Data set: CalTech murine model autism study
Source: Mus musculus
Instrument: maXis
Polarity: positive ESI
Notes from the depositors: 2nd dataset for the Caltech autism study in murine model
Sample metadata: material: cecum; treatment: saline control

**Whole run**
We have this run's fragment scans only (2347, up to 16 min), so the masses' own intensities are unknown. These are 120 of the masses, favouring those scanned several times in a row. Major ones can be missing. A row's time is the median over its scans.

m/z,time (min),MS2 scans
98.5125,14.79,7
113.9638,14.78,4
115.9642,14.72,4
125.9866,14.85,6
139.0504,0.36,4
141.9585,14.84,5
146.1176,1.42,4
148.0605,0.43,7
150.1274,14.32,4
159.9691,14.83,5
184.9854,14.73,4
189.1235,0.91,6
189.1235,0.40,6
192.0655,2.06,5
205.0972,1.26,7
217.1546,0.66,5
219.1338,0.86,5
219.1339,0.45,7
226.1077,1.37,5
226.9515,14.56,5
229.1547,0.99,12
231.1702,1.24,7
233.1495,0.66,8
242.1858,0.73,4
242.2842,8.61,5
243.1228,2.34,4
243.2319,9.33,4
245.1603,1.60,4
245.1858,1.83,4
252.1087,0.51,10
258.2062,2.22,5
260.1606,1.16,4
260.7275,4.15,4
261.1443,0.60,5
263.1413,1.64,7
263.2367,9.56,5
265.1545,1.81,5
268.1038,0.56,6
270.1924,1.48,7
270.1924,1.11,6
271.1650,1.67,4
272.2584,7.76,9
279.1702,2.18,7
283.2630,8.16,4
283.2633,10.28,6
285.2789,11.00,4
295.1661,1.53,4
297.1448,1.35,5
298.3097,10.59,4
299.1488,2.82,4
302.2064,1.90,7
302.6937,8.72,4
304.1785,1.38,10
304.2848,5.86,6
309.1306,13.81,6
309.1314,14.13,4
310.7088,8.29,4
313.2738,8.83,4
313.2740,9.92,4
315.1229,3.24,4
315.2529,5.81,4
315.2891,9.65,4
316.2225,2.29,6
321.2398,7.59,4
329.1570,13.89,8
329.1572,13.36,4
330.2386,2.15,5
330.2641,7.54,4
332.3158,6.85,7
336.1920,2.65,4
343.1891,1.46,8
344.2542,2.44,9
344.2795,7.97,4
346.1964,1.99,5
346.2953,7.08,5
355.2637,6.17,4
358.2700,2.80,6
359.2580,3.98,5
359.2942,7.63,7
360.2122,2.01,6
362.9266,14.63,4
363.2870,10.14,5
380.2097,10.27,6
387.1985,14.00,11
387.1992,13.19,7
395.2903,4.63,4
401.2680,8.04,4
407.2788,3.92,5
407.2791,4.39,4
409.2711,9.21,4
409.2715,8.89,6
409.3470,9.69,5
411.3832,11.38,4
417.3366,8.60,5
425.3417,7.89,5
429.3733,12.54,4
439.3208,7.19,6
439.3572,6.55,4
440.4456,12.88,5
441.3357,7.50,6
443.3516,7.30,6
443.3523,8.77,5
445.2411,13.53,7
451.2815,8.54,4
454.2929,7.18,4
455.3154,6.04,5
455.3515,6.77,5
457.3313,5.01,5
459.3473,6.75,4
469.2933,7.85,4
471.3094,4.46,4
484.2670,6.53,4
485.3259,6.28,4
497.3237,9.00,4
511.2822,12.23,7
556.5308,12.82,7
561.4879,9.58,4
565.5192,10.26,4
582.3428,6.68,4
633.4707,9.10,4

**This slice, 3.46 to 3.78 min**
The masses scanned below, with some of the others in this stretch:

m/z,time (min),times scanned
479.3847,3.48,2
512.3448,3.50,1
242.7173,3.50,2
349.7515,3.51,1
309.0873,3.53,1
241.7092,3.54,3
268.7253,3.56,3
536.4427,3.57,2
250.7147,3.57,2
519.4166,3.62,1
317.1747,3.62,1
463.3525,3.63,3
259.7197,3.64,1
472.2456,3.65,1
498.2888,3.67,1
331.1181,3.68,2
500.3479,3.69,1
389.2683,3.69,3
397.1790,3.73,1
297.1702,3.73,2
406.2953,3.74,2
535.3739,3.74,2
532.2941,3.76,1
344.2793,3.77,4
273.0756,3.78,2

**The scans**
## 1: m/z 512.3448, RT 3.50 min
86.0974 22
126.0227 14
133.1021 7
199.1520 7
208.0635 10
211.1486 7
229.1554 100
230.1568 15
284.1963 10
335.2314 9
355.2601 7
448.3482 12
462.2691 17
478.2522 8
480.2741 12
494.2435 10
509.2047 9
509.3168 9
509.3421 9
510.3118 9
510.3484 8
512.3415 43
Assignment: Unassigned.

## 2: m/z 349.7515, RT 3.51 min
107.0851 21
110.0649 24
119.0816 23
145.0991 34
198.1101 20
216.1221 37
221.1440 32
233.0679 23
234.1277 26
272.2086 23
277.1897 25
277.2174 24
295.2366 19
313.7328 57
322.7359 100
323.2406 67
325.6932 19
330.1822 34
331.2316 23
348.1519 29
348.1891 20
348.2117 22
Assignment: Fragments with one fitting formula: 119.0816 C4H11N2O2+, 107.0851 C8H11+.

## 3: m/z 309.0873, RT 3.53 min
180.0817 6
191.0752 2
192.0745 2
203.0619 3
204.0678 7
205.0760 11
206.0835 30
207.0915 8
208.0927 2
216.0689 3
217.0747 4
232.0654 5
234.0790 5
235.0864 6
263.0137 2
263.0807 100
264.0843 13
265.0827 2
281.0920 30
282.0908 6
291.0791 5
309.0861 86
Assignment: Likely Flazin, O=C(O)c1cc2c([nH]c3ccccc32)c(-c2ccc(CO)o2)n1 (C17H12N2O4, [M+H]+).
Candidates for C17H12N2O4 [M+H]+, with the chance of each: Flazin, O=C(O)c1cc2c([nH]c3ccccc32)c(-c2ccc(CO)o2)n1 (80%); other (20%)
Assigned peaks: m/z 180.0817 C13H10N+ (loss of C4H3NO4); m/z 205.0760 C14H9N2+ (loss of C3H4O4); m/z 206.0835 C14H10N2+•; m/z 207.0915 C14H11N2+ (loss of C3H2O4); m/z 235.0864 C15H11N2O+ (loss of C2H2O3); m/z 263.0807 C16H11N2O2+ (loss of CH2O2); m/z 281.0920 C16H13N2O3+ (loss of CO); m/z 309.0861 precursor

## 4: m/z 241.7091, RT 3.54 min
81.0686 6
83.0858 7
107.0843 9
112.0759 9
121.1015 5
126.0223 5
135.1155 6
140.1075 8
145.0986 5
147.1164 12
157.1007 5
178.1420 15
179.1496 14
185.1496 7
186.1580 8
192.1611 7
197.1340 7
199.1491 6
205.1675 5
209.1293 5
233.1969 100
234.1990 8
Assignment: No confident match or formula.

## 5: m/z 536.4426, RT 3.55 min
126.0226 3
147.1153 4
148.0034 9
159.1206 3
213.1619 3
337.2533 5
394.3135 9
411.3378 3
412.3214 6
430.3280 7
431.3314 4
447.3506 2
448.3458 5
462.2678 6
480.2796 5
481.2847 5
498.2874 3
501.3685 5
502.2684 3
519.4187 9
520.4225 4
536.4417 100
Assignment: Best ion formula, uncertain: C31H58N3O4+. This scan alone may not settle the call.

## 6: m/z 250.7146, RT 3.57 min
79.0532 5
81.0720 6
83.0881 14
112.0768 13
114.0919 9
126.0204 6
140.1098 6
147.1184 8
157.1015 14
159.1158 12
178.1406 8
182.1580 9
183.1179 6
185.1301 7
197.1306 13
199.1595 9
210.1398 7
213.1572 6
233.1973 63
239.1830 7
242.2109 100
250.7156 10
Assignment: Unknown.

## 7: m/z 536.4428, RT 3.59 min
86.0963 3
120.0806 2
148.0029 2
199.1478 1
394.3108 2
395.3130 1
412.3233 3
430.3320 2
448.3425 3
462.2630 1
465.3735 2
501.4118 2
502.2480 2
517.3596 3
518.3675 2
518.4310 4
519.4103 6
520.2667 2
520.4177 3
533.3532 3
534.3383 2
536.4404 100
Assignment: Best ion formula, uncertain: C31H58N3O4+. This scan alone may not settle the call.

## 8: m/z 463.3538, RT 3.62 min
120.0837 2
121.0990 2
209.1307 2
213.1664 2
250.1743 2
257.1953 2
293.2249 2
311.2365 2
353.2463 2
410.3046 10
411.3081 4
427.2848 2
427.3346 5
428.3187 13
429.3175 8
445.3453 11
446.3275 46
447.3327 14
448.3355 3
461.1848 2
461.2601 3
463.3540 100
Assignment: Composition C27H47N2O4+; not identified further. This scan alone may not settle the call.
Assigned peaks: m/z 353.2463 C24H33O2+; m/z 410.3046 C27H40NO2+ (loss of 2 H2O + NH3); m/z 446.3275 C27H44NO4+ (loss of NH3); m/z 463.3540 precursor

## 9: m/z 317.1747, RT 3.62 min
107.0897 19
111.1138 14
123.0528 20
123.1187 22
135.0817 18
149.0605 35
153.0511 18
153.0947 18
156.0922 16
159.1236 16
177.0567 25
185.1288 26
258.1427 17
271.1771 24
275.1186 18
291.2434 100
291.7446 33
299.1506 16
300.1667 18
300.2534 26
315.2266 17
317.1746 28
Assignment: Composition C19H25O4+; not identified further. This scan alone may not settle the call. Some main peaks are unassigned, so the spectrum may be mixed.

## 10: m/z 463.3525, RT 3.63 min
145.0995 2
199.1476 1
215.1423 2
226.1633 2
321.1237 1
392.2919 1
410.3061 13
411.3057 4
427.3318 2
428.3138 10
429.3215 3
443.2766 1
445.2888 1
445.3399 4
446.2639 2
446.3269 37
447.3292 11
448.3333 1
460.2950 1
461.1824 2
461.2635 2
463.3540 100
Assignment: Composition C27H47N2O4+; not identified further.
Assigned peaks: m/z 215.1423 C15H19O+; m/z 410.3061 C27H40NO2+ (loss of 2 H2O + NH3); m/z 427.3318 C27H43N2O2+ (loss of 2 H2O); m/z 446.3269 C27H44NO4+ (loss of NH3); m/z 463.3540 precursor

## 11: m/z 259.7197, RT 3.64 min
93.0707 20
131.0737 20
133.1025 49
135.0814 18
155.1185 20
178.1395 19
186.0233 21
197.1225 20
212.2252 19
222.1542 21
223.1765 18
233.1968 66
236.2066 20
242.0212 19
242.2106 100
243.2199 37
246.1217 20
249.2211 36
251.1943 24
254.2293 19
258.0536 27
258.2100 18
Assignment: No confident match or formula.

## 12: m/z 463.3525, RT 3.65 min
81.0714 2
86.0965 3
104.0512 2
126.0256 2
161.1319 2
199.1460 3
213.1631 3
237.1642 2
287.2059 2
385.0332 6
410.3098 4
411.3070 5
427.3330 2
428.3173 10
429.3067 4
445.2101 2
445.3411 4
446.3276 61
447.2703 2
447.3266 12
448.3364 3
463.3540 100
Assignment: Composition C27H47N2O4+; not identified further.
Assigned peaks: m/z 86.0965 C5H12N+; m/z 213.1631 C16H21+; m/z 428.3173 C27H42NO3+ (loss of H2O + NH3); m/z 445.3411 C27H45N2O3+ (loss of H2O); m/z 446.3276 C27H44NO4+ (loss of NH3); m/z 463.3540 precursor

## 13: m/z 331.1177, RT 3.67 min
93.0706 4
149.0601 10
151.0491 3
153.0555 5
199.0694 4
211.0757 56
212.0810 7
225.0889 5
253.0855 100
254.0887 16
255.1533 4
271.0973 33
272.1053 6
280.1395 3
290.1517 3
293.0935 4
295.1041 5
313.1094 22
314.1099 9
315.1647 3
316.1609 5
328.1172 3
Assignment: Composition C18H19O6+; not identified further. This scan alone may not settle the call.
Assigned peaks: m/z 93.0706 C7H9+; m/z 149.0601 C9H9O2+ (loss of C9H10O4); m/z 153.0555 C8H9O3+ (loss of C10H10O3); m/z 211.0757 C14H11O2+ (loss of C4H8O4); m/z 253.0855 C16H13O3+ (loss of C2H6O3); m/z 271.0973 C16H15O4+ (loss of C2H4O2)

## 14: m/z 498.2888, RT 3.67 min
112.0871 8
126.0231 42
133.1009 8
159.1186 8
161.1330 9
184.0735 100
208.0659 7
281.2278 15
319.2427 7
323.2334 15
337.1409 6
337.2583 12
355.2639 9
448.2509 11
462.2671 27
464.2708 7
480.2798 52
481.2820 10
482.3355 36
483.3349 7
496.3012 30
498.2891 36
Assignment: Neutral losses: H2O to 480.2798, 2 H2O to 462.2671. Fragments with one fitting formula: 161.1330 C12H17+, 133.1009 C10H13+, 112.0871 C5H10N3+.

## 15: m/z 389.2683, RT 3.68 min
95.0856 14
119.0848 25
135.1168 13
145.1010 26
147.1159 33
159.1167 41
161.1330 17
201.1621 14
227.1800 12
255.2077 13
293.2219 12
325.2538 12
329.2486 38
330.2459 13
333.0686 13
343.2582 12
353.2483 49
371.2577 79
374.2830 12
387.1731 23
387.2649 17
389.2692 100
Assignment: Composition C24H37O4+; not identified further. Class: Steroids and steroid derivatives.
Assigned peaks: m/z 95.0856 C7H11+; m/z 119.0848 C9H11+; m/z 135.1168 C10H15+; m/z 145.1010 C11H13+; m/z 147.1159 C11H15+; m/z 159.1167 C12H15+; m/z 161.1330 C12H17+; m/z 227.1800 C17H23+ (loss of C7H14O4); m/z 329.2486 C22H33O2+ (loss of C2H4O2); m/z 353.2483 C24H33O2+ (loss of 2 H2O); m/z 371.2577 C24H35O3+ (loss of H2O); m/z 389.2692 precursor

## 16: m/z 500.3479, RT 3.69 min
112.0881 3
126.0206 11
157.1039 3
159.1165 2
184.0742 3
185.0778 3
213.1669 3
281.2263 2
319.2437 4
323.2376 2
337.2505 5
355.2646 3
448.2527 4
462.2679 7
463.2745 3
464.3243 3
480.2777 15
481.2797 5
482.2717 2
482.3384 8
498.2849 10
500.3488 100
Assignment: Best ion formula, uncertain: C29H46N3O4+.

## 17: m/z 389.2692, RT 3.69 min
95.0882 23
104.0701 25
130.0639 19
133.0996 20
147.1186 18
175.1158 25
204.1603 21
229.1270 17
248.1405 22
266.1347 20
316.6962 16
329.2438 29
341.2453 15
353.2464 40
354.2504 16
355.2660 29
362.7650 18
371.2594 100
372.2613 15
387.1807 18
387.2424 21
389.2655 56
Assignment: Neutral losses: H2O to 371.2594. Fragments with one fitting formula: 104.0701 C4H10NO2+.

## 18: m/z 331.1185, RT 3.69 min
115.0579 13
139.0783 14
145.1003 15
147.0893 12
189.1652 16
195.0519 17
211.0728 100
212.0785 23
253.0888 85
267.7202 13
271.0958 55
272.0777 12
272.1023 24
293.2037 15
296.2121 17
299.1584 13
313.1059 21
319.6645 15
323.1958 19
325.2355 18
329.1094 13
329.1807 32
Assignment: Composition C18H19O6+; not identified further. This scan alone may not settle the call. Some main peaks are unassigned, so the spectrum may be mixed.

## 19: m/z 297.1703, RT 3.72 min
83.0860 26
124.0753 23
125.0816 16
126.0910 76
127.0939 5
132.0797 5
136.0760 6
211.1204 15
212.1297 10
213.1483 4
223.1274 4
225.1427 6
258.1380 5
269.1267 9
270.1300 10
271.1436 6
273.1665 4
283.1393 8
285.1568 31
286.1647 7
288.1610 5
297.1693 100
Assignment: Fragments with one fitting formula: 136.0760 C8H10NO+, 126.0910 C7H12NO+, 125.0816 C5H9N4+, 124.0753 C7H10NO+, 83.0860 C6H11+.

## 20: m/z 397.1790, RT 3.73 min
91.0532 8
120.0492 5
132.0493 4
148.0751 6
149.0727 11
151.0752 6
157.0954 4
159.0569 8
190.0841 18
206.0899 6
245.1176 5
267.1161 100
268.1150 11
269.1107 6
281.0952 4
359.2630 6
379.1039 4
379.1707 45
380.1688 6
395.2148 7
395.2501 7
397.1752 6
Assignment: C19H29N2O5S+; most likely C19H28N2O5S as [M+H]+. No structure assigned. This scan alone may not settle the call.
Candidates for C19H28N2O5S [M+H]+, with the chance of each: CC(C)(CO)C(O)C(=O)NCCC(=O)NCCSC(=O)Cc1ccccc1 (in silico) (19%); other (81%)
Assigned peaks: m/z 148.0751 C9H10NO+; m/z 151.0752 C9H11O2+; m/z 245.1176 C15H17O3+ (loss of C4H12N2O2S); m/z 267.1161 C13H19N2O2S+ (loss of C6H10O3); m/z 268.1150 C17H18NS+; m/z 269.1107 C16H17N2S+; m/z 281.0952 C13H17N2O3S+ (loss of C6H12O2); m/z 397.1752 precursor

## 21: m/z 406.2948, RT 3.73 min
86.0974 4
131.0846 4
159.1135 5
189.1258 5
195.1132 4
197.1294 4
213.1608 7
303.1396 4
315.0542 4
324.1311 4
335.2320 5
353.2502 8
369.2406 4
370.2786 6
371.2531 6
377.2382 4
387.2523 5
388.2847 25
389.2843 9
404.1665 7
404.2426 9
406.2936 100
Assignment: Composition C24H40NO4+; not identified further.

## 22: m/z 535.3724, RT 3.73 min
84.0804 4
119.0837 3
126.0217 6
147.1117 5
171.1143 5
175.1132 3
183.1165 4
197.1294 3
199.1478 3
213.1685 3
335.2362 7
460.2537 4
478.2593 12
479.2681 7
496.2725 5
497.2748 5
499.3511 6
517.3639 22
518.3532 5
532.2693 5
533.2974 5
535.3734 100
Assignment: Best ion formula, uncertain: C30H51N2O6+.

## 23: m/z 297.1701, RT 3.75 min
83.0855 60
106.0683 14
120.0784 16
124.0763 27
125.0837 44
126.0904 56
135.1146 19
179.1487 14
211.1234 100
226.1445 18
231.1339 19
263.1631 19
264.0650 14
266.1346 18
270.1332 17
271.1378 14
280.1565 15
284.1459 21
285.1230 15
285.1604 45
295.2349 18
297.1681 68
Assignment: Fragments with one fitting formula: 124.0763 C7H10NO+, 83.0855 C6H11+.

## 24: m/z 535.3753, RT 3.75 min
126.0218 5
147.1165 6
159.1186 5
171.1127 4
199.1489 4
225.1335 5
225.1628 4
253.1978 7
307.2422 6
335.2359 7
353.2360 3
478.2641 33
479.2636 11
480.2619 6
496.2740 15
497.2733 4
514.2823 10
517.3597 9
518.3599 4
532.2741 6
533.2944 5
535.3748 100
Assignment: Best ion formula, uncertain: C30H51N2O6+. This scan alone may not settle the call.

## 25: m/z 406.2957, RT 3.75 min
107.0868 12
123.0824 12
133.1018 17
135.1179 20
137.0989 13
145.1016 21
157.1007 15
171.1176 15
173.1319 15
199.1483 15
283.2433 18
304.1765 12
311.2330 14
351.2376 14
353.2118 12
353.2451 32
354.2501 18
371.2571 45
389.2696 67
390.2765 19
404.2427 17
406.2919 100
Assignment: Neutral losses: NH3 to 389.2696. Fragments with one fitting formula: 173.1319 C13H17+, 157.1007 C12H13+, 145.1016 C11H13+.

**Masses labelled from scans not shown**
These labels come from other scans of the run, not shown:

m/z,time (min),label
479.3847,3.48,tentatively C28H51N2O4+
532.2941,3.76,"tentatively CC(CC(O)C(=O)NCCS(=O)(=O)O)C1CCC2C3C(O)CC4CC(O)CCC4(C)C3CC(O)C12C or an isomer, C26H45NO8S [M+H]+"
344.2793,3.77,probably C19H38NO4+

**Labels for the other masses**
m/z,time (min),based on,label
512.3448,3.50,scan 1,unknown
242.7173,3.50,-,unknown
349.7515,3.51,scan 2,unknown
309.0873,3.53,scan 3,"likely Flazin, C17H12N2O4 [M+H]+"
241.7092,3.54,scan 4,unknown
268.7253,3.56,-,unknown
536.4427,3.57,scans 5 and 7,tentatively C31H58N3O4+
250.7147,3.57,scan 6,unknown
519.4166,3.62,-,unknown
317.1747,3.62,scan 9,probably C19H25O4+ (the spectrum may be mixed)
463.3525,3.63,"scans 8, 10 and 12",probably C27H47N2O4+
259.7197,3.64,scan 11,unknown
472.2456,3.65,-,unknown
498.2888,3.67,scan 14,unknown
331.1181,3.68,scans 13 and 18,probably C18H19O6+
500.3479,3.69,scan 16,tentatively C29H46N3O4+
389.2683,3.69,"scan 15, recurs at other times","C24H37O4+ (perhaps background, or a peak's tail)"
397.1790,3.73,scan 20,probably C19H28N2O5S [M+H]+
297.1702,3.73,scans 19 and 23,unknown
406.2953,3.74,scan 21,probably C24H40NO4+
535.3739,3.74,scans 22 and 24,tentatively C30H51N2O6+
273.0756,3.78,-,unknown